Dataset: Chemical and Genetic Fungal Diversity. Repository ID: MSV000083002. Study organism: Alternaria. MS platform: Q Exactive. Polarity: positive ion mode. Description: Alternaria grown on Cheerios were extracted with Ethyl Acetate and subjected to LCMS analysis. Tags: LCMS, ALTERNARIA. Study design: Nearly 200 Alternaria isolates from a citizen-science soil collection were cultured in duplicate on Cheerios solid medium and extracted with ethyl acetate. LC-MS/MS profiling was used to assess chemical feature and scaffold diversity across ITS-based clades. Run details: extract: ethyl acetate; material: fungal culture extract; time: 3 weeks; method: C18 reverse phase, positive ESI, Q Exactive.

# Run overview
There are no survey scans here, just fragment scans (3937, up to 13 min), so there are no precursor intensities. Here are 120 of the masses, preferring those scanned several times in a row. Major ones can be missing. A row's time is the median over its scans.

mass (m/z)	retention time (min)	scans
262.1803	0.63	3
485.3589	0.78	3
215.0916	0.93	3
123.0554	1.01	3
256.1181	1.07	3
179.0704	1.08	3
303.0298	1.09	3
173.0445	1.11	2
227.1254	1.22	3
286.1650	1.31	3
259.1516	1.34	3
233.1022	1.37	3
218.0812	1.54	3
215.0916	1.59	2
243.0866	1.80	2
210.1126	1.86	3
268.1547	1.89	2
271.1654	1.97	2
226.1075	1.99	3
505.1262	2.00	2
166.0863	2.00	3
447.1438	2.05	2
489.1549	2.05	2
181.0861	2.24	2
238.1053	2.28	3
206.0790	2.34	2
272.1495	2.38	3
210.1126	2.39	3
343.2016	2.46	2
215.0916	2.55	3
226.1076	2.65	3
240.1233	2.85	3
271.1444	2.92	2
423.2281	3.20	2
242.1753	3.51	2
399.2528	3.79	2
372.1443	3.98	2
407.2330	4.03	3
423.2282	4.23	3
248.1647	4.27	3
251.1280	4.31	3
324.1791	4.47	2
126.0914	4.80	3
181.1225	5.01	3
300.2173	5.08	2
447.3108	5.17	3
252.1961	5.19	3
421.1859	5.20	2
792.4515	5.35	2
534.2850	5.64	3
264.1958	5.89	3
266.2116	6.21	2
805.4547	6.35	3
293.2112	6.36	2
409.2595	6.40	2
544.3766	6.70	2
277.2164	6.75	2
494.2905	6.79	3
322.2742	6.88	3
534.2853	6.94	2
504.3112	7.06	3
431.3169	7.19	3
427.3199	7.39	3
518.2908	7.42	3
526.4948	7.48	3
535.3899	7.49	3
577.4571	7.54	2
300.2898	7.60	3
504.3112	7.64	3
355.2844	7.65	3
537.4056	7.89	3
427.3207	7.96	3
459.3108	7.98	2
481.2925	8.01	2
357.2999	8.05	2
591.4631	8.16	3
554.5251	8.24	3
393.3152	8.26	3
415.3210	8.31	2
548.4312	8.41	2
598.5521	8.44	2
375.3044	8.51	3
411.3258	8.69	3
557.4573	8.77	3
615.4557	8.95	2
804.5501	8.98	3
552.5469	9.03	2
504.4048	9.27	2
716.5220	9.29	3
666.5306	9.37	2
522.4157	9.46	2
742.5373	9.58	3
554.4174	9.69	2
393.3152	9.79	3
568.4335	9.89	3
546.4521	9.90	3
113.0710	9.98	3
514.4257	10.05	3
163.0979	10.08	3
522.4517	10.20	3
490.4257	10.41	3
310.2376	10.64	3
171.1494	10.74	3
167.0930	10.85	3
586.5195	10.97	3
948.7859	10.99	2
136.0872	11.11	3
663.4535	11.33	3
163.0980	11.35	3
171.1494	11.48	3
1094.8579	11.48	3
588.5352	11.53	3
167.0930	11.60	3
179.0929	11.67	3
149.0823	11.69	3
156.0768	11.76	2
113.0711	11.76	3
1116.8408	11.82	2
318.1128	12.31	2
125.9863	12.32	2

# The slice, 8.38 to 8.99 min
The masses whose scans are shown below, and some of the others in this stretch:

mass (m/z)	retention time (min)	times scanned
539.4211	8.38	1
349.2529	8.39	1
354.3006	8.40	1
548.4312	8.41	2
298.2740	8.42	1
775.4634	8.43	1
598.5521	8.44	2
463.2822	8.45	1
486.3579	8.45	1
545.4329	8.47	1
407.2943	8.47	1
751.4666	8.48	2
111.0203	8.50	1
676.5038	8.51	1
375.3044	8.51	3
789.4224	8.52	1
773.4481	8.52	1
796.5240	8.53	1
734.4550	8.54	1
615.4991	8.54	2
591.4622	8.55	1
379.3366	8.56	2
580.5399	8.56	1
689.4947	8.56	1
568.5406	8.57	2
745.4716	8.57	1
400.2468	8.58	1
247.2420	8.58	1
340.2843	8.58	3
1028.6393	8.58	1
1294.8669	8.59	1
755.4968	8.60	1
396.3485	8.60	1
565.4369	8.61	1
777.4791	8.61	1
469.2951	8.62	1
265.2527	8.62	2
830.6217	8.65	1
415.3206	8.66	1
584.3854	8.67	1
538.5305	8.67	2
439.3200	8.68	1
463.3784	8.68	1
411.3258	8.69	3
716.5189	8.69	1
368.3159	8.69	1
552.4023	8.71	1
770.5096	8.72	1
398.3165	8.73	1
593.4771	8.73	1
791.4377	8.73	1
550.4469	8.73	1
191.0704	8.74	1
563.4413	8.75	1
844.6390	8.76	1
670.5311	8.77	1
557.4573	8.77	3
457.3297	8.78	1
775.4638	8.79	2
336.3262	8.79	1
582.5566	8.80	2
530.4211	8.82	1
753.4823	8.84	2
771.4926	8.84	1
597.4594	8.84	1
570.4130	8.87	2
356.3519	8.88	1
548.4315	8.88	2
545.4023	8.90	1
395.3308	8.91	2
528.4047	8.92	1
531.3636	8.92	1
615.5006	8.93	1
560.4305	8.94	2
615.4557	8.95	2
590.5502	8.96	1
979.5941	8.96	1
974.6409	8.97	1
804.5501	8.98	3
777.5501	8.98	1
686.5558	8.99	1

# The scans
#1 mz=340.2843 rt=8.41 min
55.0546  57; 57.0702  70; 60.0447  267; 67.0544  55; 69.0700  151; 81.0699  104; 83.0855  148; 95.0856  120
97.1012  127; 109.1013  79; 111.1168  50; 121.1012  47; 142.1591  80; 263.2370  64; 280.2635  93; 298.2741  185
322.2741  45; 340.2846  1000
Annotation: C20H38NO3+; most likely C20H37NO3 as [M+H]+. No structure assigned. Likely class: Fatty Acyls.
Peak assignments:
  340.2846: C20H38NO3+ precursor
  322.2741: C20H36NO2+ (H2O lost)
  298.2741: C18H36NO2+ (C2H2O lost)
  280.2635: C18H34NO+ (C2H4O2 lost)
  263.2370: C18H31O+ (C2H7NO2 lost)
  142.1591: C9H20N+
  121.1012: C9H13+
  111.1168: C8H15+
  109.1013: C8H13+
  97.1012: C7H13+
  95.0856: C7H11+
  83.0855: C6H11+
  81.0699: C6H9+
  69.0700: C5H9+
  67.0544: C5H7+
  60.0447: C2H6NO+
  57.0702: C4H9+
  55.0546: C4H7+

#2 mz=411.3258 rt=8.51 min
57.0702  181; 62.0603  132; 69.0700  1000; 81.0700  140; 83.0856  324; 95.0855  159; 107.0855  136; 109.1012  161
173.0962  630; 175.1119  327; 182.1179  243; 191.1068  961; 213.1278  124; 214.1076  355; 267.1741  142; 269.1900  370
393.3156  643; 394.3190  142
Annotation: Composition C28H43O2+; not identified further.
Peak assignments:
  393.3156: C28H41O+ (H2O lost)
  269.1900: C19H25O+
  267.1741: C19H23O+
  213.1278: C15H17O+
  191.1068: C12H15O2+
  175.1119: C12H15O+
  173.0962: C12H13O+
  109.1012: C8H13+
  107.0855: C8H11+
  95.0855: C7H11+
  83.0856: C6H11+
  81.0700: C6H9+
  69.0700: C5H9+
  57.0702: C4H9+

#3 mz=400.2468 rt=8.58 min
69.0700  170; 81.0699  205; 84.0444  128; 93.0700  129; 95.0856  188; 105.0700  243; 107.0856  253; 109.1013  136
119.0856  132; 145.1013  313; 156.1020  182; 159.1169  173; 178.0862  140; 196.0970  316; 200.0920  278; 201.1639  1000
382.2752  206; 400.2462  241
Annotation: C24H34NO4+; most likely C24H33NO4 as [M+H]+. No structure assigned.
Candidates for C24H33NO4 [M+H]+, with the chance of each:
  CC=CC=CC1C=CC2CC(C)CCC2C1(C)C(=O)C1C(=O)NC(C(C)O)C1=O (0.17)
  CC=CC=CC1C=CC2CC(C)CCC2C1(C)C(=O)C1=C(O)C(CO)N(C)C1=O (in silico) (0.07)
  none of these (0.76)
Peak assignments:
  400.2462: C24H34NO4+ precursor
  201.1639: C15H21+
  200.0920: C9H14NO4+
  196.0970: C10H14NO3+
  178.0862: C10H12NO2+
  159.1169: C12H15+
  156.1020: C8H14NO2+
  145.1013: C11H13+
  119.0856: C9H11+
  109.1013: C8H13+
  107.0856: C8H11+
  105.0700: C8H9+
  95.0856: C7H11+
  93.0700: C7H9+
  84.0444: C4H6NO+
  81.0699: C6H9+
  69.0700: C5H9+

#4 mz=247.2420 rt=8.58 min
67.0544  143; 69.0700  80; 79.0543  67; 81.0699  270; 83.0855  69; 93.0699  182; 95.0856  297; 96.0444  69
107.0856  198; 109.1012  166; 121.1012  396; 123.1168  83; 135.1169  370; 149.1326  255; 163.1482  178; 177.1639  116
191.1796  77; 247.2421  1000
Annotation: Precursor ion composition C18H31+; no structure assigned.
Peak assignments:
  247.2421: C18H31+ precursor
  191.1796: C14H23+ (C4H8 lost)
  177.1639: C13H21+ (C5H10 lost)
  163.1482: C12H19+ (C6H12 lost)
  149.1326: C11H17+ (C7H14 lost)
  135.1169: C10H15+
  123.1168: C9H15+
  121.1012: C9H13+
  109.1012: C8H13+
  107.0856: C8H11+
  95.0856: C7H11+
  93.0699: C7H9+
  83.0855: C6H11+
  81.0699: C6H9+
  79.0543: C6H7+
  69.0700: C5H9+
  67.0544: C5H7+

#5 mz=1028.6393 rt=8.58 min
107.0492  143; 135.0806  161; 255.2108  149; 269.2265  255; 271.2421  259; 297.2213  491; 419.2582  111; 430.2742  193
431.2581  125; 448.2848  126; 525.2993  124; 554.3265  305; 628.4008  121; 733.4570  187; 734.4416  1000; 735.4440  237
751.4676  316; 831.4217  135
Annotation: Fragments with one fitting formula: 135.0806 C9H11O+, 107.0492 C7H7O+.

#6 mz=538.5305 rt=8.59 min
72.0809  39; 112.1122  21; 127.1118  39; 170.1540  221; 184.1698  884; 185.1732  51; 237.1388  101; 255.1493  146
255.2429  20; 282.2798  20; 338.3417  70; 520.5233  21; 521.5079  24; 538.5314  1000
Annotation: C33H68N3O2+; most likely C33H67N3O2 as [M+H]+. No structure assigned. Likely class: Fatty Acyls.
Candidates for C33H67N3O2 [M+H]+, with the chance of each:
  CCCCCCCCCCCCCCCCCC(=O)NCCCCNCCCNC(=O)CCCCCCC (in silico) (0.18)
  none of these (0.82)
Peak assignments:
  538.5314: C33H68N3O2+ precursor
  338.3417: C22H44NO+
  184.1698: C11H22NO+
  170.1540: C10H20NO+
  127.1118: C8H15O+
  72.0809: C4H10N+

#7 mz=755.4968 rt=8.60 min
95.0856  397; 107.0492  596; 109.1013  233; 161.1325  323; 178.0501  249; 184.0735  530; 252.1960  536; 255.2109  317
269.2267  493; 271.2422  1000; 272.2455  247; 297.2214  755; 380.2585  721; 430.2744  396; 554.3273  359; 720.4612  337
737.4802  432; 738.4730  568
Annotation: Losses from the precursor: H2O + NH3 to 720.4612. Fragments with one fitting formula: 161.1325 C12H17+, 109.1013 C8H13+, 107.0492 C7H7O+, 95.0856 C7H11+.

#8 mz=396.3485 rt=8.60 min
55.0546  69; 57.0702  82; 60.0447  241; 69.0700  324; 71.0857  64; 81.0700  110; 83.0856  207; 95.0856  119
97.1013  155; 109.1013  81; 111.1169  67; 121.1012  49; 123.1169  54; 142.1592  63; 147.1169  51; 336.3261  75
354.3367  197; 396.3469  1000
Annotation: Composition C24H46NO3+; not identified further.
Peak assignments:
  396.3469: C24H46NO3+ precursor
  354.3367: C22H44NO2+ (C2H2O lost)
  336.3261: C22H42NO+ (C2H4O2 lost)
  147.1169: C11H15+
  142.1592: C9H20N+
  123.1169: C9H15+
  121.1012: C9H13+
  111.1169: C8H15+
  109.1013: C8H13+
  97.1013: C7H13+
  95.0856: C7H11+
  83.0856: C6H11+
  81.0700: C6H9+
  71.0857: C5H11+
  69.0700: C5H9+
  60.0447: C2H6NO+
  57.0702: C4H9+
  55.0546: C4H7+

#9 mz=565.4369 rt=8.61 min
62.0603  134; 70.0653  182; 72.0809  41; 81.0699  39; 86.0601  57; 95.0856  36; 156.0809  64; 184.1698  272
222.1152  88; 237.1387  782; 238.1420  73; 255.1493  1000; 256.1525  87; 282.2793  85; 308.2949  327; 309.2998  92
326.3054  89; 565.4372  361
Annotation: Formula candidates: C36H57N2O3+, score 0.60. Top candidate: [M+H]+ of C36H56N2O3. Under C36H57N2O3+: assigned product ions: 326.3054 C20H40NO2+, 308.2949 C20H38NO+, 282.2793 C18H36NO+, 255.1493 C16H19N2O+, 237.1387 C16H17N2+, 184.1698 C11H22NO+, 156.0809 C11H10N+, 86.0601 C4H8NO+, 72.0809 C4H10N+, 70.0653 C4H8N+, 62.0603 C2H8NO+.

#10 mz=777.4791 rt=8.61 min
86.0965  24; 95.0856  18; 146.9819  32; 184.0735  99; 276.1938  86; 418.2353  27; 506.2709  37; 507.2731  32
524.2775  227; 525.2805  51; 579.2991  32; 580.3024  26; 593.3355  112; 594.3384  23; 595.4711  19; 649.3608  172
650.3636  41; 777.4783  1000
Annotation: Fragments with one fitting formula: 95.0856 C7H11+, 86.0965 C5H12N+.

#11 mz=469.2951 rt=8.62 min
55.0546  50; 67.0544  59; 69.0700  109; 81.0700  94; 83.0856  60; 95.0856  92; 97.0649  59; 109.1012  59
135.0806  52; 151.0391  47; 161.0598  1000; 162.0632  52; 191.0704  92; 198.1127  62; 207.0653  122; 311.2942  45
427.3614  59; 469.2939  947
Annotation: Best ion formula, uncertain: C29H41O5+.
Peak assignments:
  469.2939: C29H41O5+ precursor
  207.0653: C11H11O4+
  191.0704: C11H11O3+
  161.0598: C10H9O2+
  151.0391: C8H7O3+
  135.0806: C9H11O+
  109.1012: C8H13+
  97.0649: C6H9O+
  95.0856: C7H11+
  83.0856: C6H11+
  81.0700: C6H9+
  69.0700: C5H9+
  67.0544: C5H7+
  55.0546: C4H7+

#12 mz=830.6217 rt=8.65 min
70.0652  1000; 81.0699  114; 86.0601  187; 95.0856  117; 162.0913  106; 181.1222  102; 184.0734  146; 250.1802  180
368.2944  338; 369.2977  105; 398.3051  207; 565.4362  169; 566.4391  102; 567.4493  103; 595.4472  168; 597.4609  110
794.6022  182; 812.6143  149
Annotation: Losses from the precursor: 2 H2O to 794.6022. Fragments with one fitting formula: 95.0856 C7H11+, 86.0601 C4H8NO+, 81.0699 C6H9+, 70.0652 C4H8N+. Commonly read as 70.0652 (proline immonium), though other structures fit.

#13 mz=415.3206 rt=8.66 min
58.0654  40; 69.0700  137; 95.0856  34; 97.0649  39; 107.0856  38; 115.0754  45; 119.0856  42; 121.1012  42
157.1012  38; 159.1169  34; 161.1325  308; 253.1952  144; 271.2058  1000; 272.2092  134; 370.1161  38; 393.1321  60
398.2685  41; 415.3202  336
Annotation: Level 3: C27H42O3 | [M+H]+ | diosgenin or isomer | CC1CCC2(OC1)OC1CC3C4CC=C5CC(O)CCC5(C)C4CCC3(C)C1C2C. Compound class: Lipids and lipid-like molecules / Prenol lipids.
Peak assignments:
  415.3202: C27H43O3+ precursor
  271.2058: C19H27O+
  253.1952: C19H25+
  161.1325: C12H17+
  159.1169: C12H15+
  157.1012: C12H13+
  121.1012: C9H13+
  119.0856: C9H11+
  115.0754: C6H11O2+
  107.0856: C8H11+

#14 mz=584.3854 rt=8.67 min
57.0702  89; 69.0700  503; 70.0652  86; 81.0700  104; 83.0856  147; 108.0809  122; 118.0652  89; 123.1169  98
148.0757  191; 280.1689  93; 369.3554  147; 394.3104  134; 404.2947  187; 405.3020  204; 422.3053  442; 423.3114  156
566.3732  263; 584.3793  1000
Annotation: Fragments with one fitting formula: 123.1169 C9H15+, 118.0652 C8H8N+, 108.0809 C7H10N+, 83.0856 C6H11+, 81.0700 C6H9+, 70.0652 C4H8N+, 69.0700 C5H9+, 57.0702 C4H9+. Commonly read as 70.0652 (proline immonium), though other structures fit. Formula candidates: C37H50N3O3+, score 0.09.

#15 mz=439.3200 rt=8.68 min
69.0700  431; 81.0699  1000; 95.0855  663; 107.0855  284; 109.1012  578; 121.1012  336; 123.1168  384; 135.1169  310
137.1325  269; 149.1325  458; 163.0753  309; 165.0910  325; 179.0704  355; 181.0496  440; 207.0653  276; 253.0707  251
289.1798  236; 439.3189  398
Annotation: Composition C29H43O3+; not identified further. Likely class: Prenol lipids.
Peak assignments:
  439.3189: C29H43O3+ precursor
  289.1798: C18H25O3+
  179.0704: C10H11O3+
  165.0910: C10H13O2+
  163.0753: C10H11O2+
  149.1325: C11H17+
  137.1325: C10H17+
  135.1169: C10H15+
  123.1168: C9H15+
  121.1012: C9H13+
  109.1012: C8H13+
  107.0855: C8H11+
  95.0855: C7H11+
  81.0699: C6H9+
  69.0700: C5H9+

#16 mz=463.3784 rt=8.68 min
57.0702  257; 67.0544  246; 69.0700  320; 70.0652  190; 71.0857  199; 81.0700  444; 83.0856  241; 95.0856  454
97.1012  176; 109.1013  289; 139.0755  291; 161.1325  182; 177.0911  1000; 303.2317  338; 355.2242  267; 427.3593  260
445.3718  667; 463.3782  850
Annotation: Fragments with one fitting formula: 161.1325 C12H17+, 139.0755 C8H11O2+, 109.1013 C8H13+, 97.1012 C7H13+, 95.0856 C7H11+, 83.0856 C6H11+, 81.0700 C6H9+, 71.0857 C5H11+, 70.0652 C4H8N+, 69.0700 C5H9+, 67.0544 C5H7+, 57.0702 C4H9+. Commonly read as 70.0652 (proline immonium), though other structures fit.

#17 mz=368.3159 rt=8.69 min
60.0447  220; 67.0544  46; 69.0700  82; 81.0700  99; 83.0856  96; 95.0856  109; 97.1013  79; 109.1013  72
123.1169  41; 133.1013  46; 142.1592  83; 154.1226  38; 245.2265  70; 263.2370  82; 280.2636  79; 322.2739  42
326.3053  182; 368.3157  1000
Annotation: C22H42NO3+; most likely C22H41NO3 as [M+H]+. No structure assigned.
Peak assignments:
  368.3157: C22H42NO3+ precursor
  326.3053: C20H40NO2+ (C2H2O lost)
  322.2739: C20H36NO2+ (C2H6O lost)
  280.2636: C18H34NO+ (C4H8O2 lost)
  263.2370: C18H31O+
  154.1226: C9H16NO+
  142.1592: C9H20N+
  133.1013: C10H13+
  123.1169: C9H15+
  109.1013: C8H13+
  97.1013: C7H13+
  95.0856: C7H11+
  83.0856: C6H11+
  81.0700: C6H9+
  69.0700: C5H9+
  67.0544: C5H7+
  60.0447: C2H6NO+

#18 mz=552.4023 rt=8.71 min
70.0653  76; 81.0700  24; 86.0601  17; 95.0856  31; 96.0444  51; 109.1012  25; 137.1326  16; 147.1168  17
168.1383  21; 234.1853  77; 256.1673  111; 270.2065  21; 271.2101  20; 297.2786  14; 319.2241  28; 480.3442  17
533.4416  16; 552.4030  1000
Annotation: Formula candidates: C28H59NO7P+, score 0.58. Top candidate: [M+H]+ of C28H58NO7P. Under C28H59NO7P+: assigned product ions: 480.3442 C24H51NO6P+, 297.2786 C19H37O2+, 270.2065 C15H28NO3+, 256.1673 C10H27NO4P+, 234.1853 C15H24NO+, 168.1383 C10H18NO+, 147.1168 C11H15+, 137.1326 C10H17+, 109.1012 C8H13+, 96.0444 C5H6NO+, 95.0856 C7H11+, 86.0601 C4H8NO+, 81.0700 C6H9+, 70.0653 C4H8N+.

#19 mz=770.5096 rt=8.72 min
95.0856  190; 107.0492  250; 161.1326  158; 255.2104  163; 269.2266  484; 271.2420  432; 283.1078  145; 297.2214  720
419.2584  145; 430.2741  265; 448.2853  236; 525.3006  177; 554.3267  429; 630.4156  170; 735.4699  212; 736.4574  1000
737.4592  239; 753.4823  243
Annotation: Losses from the precursor: NH3 to 753.4823. Fragments with one fitting formula: 161.1326 C12H17+, 107.0492 C7H7O+, 95.0856 C7H11+.

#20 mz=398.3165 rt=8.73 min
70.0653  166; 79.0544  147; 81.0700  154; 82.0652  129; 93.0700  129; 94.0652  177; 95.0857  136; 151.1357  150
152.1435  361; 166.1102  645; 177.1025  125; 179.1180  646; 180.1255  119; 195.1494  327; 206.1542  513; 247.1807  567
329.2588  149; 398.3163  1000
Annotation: Formula candidates: C25H40N3O+, score 0.58. Top candidate: [M+H]+ of C25H39N3O. Under C25H40N3O+: assigned ions: 329.2588 C21H33N2O+, 247.1807 C15H23N2O+, 206.1542 C13H20NO+, 195.1494 C11H19N2O+, 179.1180 C10H15N2O+, 177.1025 C10H13N2O+, 152.1435 C10H18N+, 95.0857 C7H11+, 94.0652 C6H8N+, 93.0700 C7H9+, 82.0652 C5H8N+, 81.0700 C6H9+, 79.0544 C6H7+, 70.0653 C4H8N+.

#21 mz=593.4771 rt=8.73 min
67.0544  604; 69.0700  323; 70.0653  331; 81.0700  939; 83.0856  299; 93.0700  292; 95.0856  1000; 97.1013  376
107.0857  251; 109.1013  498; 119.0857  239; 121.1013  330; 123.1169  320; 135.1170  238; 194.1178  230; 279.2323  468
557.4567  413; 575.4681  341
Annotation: Losses from the precursor: 2 H2O to 557.4567. Fragments with one fitting formula: 135.1170 C10H15+, 123.1169 C9H15+, 121.1013 C9H13+, 119.0857 C9H11+, 109.1013 C8H13+, 107.0857 C8H11+, 97.1013 C7H13+, 95.0856 C7H11+, 93.0700 C7H9+, 83.0856 C6H11+, 81.0700 C6H9+, 70.0653 C4H8N+, 69.0700 C5H9+, 67.0544 C5H7+. Commonly read as 70.0653 (proline immonium), though other structures fit.

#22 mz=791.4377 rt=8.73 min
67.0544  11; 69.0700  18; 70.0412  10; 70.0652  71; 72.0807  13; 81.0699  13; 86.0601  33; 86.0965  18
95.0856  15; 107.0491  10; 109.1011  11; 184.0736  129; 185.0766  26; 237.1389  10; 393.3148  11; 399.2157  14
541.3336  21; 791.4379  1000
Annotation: Fragments with one fitting formula: 109.1011 C8H13+, 107.0491 C7H7O+, 95.0856 C7H11+, 86.0965 C5H12N+, 86.0601 C4H8NO+, 81.0699 C6H9+, 72.0807 C4H10N+, 70.0652 C4H8N+, 69.0700 C5H9+, 67.0544 C5H7+. Commonly read as 70.0652 (proline immonium), though other structures fit.

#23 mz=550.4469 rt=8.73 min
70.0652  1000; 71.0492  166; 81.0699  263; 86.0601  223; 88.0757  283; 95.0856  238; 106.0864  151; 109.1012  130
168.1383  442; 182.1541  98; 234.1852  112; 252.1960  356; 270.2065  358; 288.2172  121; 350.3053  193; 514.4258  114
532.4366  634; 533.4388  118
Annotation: C33H60NO5+; most likely C33H59NO5 as [M+H]+. No structure assigned.
Peak assignments:
  532.4366: C33H58NO4+ (H2O lost)
  514.4258: C33H56NO3+ (2 H2O lost)
  350.3053: C22H40NO2+
  288.2172: C15H30NO4+
  270.2065: C15H28NO3+
  252.1960: C15H26NO2+
  234.1852: C15H24NO+
  182.1541: C11H20NO+
  168.1383: C10H18NO+
  109.1012: C8H13+
  106.0864: C4H12NO2+
  95.0856: C7H11+
  88.0757: C4H10NO+
  86.0601: C4H8NO+
  81.0699: C6H9+
  71.0492: C4H7O+
  70.0652: C4H8N+

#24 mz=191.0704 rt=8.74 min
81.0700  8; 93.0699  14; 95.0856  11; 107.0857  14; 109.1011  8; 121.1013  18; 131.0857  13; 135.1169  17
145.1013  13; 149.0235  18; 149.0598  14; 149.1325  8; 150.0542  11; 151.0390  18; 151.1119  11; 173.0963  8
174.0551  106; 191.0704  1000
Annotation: Probably not a sample metabolite as such: calcium adduct ion, CaC5H15N2O3+.

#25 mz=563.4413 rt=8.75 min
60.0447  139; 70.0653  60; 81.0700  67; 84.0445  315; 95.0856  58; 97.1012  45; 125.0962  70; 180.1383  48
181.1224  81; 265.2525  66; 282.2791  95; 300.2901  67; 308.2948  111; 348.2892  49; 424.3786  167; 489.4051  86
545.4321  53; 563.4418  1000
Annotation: Best ion formula, uncertain: C33H59N2O5+.
Peak assignments:
  563.4418: C33H59N2O5+ precursor
  545.4321: C33H57N2O4+ (H2O lost)
  489.4051: C30H53N2O3+ (C3H6O2 lost)
  424.3786: C26H50NO3+
  348.2892: C22H38NO2+
  308.2948: C20H38NO+
  300.2901: C18H38NO2+
  282.2791: C18H36NO+
  265.2525: C18H33O+
  181.1224: C11H17O2+
  180.1383: C11H18NO+
  125.0962: C8H13O+
  97.1012: C7H13+
  95.0856: C7H11+
  84.0445: C4H6NO+
  81.0700: C6H9+
  70.0653: C4H8N+
  60.0447: C2H6NO+

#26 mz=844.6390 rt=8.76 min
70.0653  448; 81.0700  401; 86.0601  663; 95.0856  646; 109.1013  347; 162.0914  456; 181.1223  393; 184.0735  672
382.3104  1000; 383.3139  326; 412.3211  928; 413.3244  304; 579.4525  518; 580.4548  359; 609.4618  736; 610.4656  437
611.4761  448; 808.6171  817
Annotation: Losses from the precursor: 2 H2O to 808.6171. Fragments with one fitting formula: 109.1013 C8H13+, 95.0856 C7H11+, 86.0601 C4H8NO+, 81.0700 C6H9+, 70.0653 C4H8N+. Commonly read as 70.0653 (proline immonium), though other structures fit.

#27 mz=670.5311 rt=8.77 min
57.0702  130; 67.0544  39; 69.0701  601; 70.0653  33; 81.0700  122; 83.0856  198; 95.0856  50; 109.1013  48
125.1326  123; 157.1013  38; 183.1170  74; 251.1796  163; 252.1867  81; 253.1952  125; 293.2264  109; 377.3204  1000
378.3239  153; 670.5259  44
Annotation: Fragments with one fitting formula: 125.1326 C9H17+, 95.0856 C7H11+, 83.0856 C6H11+, 81.0700 C6H9+, 69.0701 C5H9+, 57.0702 C4H9+. Formula candidates: C44H68N3O2+, score 0.33.

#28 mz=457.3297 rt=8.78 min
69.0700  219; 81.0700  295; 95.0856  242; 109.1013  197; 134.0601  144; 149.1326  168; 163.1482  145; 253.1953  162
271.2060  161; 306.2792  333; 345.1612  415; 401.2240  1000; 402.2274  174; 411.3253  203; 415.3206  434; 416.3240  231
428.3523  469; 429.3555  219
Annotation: Best ion formula, uncertain: C29H45O4+.

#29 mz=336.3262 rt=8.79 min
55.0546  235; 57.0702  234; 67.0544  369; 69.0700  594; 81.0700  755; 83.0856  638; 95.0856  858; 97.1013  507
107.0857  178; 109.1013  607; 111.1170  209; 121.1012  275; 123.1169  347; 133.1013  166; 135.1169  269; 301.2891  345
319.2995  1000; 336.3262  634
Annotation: C22H42NO+; most likely C22H41NO as [M+H]+. No structure assigned.
Peak assignments:
  336.3262: C22H42NO+ precursor
  319.2995: C22H39O+ (NH3 lost)
  301.2891: C22H37+ (H2O + NH3 lost)
  135.1169: C10H15+
  133.1013: C10H13+
  123.1169: C9H15+
  121.1012: C9H13+
  111.1170: C8H15+
  109.1013: C8H13+
  107.0857: C8H11+
  97.1013: C7H13+
  95.0856: C7H11+
  83.0856: C6H11+
  81.0700: C6H9+
  69.0700: C5H9+
  67.0544: C5H7+
  57.0702: C4H9+
  55.0546: C4H7+

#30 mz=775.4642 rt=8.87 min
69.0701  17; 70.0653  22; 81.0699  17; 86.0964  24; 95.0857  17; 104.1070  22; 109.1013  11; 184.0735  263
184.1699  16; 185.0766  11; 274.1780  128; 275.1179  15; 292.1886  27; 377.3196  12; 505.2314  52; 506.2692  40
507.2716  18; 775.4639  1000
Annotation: Fragments with one fitting formula: 104.1070 C5H14NO+, 95.0857 C7H11+, 86.0964 C5H12N+, 81.0699 C6H9+, 70.0653 C4H8N+, 69.0701 C5H9+.

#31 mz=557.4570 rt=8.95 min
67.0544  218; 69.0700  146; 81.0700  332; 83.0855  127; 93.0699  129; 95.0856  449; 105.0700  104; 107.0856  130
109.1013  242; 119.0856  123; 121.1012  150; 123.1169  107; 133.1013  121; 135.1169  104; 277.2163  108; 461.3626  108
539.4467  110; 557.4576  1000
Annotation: Composition C36H61O4+; not identified further. Likely class: Fatty Acyls.
Peak assignments:
  557.4576: C36H61O4+ precursor
  539.4467: C36H59O3+ (H2O lost)
  461.3626: C29H49O4+ (C7H12 lost)
  277.2163: C18H29O2+
  135.1169: C10H15+
  133.1013: C10H13+
  123.1169: C9H15+
  121.1012: C9H13+
  119.0856: C9H11+
  109.1013: C8H13+
  107.0856: C8H11+
  105.0700: C8H9+
  95.0856: C7H11+
  93.0699: C7H9+
  83.0855: C6H11+
  81.0700: C6H9+
  69.0700: C5H9+
  67.0544: C5H7+

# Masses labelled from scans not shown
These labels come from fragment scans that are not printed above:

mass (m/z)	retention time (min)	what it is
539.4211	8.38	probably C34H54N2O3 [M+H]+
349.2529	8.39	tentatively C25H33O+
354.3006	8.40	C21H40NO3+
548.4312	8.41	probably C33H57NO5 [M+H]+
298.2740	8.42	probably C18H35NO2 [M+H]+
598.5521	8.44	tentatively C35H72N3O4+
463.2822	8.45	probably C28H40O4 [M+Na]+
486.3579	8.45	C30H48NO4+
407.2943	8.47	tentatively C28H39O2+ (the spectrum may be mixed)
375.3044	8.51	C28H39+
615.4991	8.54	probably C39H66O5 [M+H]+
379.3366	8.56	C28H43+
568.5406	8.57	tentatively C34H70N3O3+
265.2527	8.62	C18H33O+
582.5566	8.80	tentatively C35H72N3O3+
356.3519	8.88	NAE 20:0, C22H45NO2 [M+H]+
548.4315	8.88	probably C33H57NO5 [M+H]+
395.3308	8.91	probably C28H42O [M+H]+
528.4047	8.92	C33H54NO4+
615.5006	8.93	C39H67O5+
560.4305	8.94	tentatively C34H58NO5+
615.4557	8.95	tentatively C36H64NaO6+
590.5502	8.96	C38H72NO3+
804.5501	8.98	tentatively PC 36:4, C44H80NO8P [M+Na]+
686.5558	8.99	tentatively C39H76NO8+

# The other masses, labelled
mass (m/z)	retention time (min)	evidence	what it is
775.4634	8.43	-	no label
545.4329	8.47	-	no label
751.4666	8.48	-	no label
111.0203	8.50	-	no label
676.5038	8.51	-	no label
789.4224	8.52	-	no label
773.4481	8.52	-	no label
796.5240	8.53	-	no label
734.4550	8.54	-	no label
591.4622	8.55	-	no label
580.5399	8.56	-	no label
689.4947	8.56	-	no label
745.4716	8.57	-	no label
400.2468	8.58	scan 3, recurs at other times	probably C24H33NO4 [M+H]+ (perhaps background, or a peak's tail)
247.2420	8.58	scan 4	C18H31+
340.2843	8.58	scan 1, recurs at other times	probably C20H37NO3 [M+H]+ (perhaps background, or a peak's tail)
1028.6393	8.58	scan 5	no label
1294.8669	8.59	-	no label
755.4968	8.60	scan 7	no label
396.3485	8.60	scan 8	C24H46NO3+
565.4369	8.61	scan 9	no label
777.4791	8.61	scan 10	no label
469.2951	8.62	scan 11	tentatively C29H41O5+
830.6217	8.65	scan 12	no label
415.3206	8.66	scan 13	tentatively diosgenin or an isomer, C27H42O3 [M+H]+
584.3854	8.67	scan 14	no label
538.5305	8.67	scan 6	probably C33H67N3O2 [M+H]+
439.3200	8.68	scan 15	C29H43O3+
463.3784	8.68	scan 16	no label
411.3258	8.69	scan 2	C28H43O2+
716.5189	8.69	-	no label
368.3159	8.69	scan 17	probably C22H41NO3 [M+H]+
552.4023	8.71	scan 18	no label
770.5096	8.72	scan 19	no label
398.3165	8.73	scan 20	no label
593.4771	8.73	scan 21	no label
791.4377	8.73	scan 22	no label
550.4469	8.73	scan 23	probably C33H59NO5 [M+H]+
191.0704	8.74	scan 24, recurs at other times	probably a calcium adduct ion (perhaps background, or a peak's tail)
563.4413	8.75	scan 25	tentatively C33H59N2O5+
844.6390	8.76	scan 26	no label
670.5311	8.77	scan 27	no label
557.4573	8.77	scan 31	C36H61O4+
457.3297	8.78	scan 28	tentatively C29H45O4+
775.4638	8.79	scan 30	no label
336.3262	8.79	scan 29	probably C22H41NO [M+H]+
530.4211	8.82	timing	probably [M+H-H2O]+ of the molecule that gives 548.4315 (C33H57NO5)
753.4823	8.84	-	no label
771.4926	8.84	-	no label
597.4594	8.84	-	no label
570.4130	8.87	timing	probably [M+Na]+ of the molecule that gives 548.4315 (C33H57NO5)
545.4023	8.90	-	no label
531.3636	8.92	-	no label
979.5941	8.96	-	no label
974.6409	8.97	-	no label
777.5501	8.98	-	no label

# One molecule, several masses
- At 8.88 min, 3 masses probably come from one molecule, C33H57NO5: 548.4315 [M+H]+, 570.4130 [M+Na]+ and 530.4211 [M+H-H2O]+.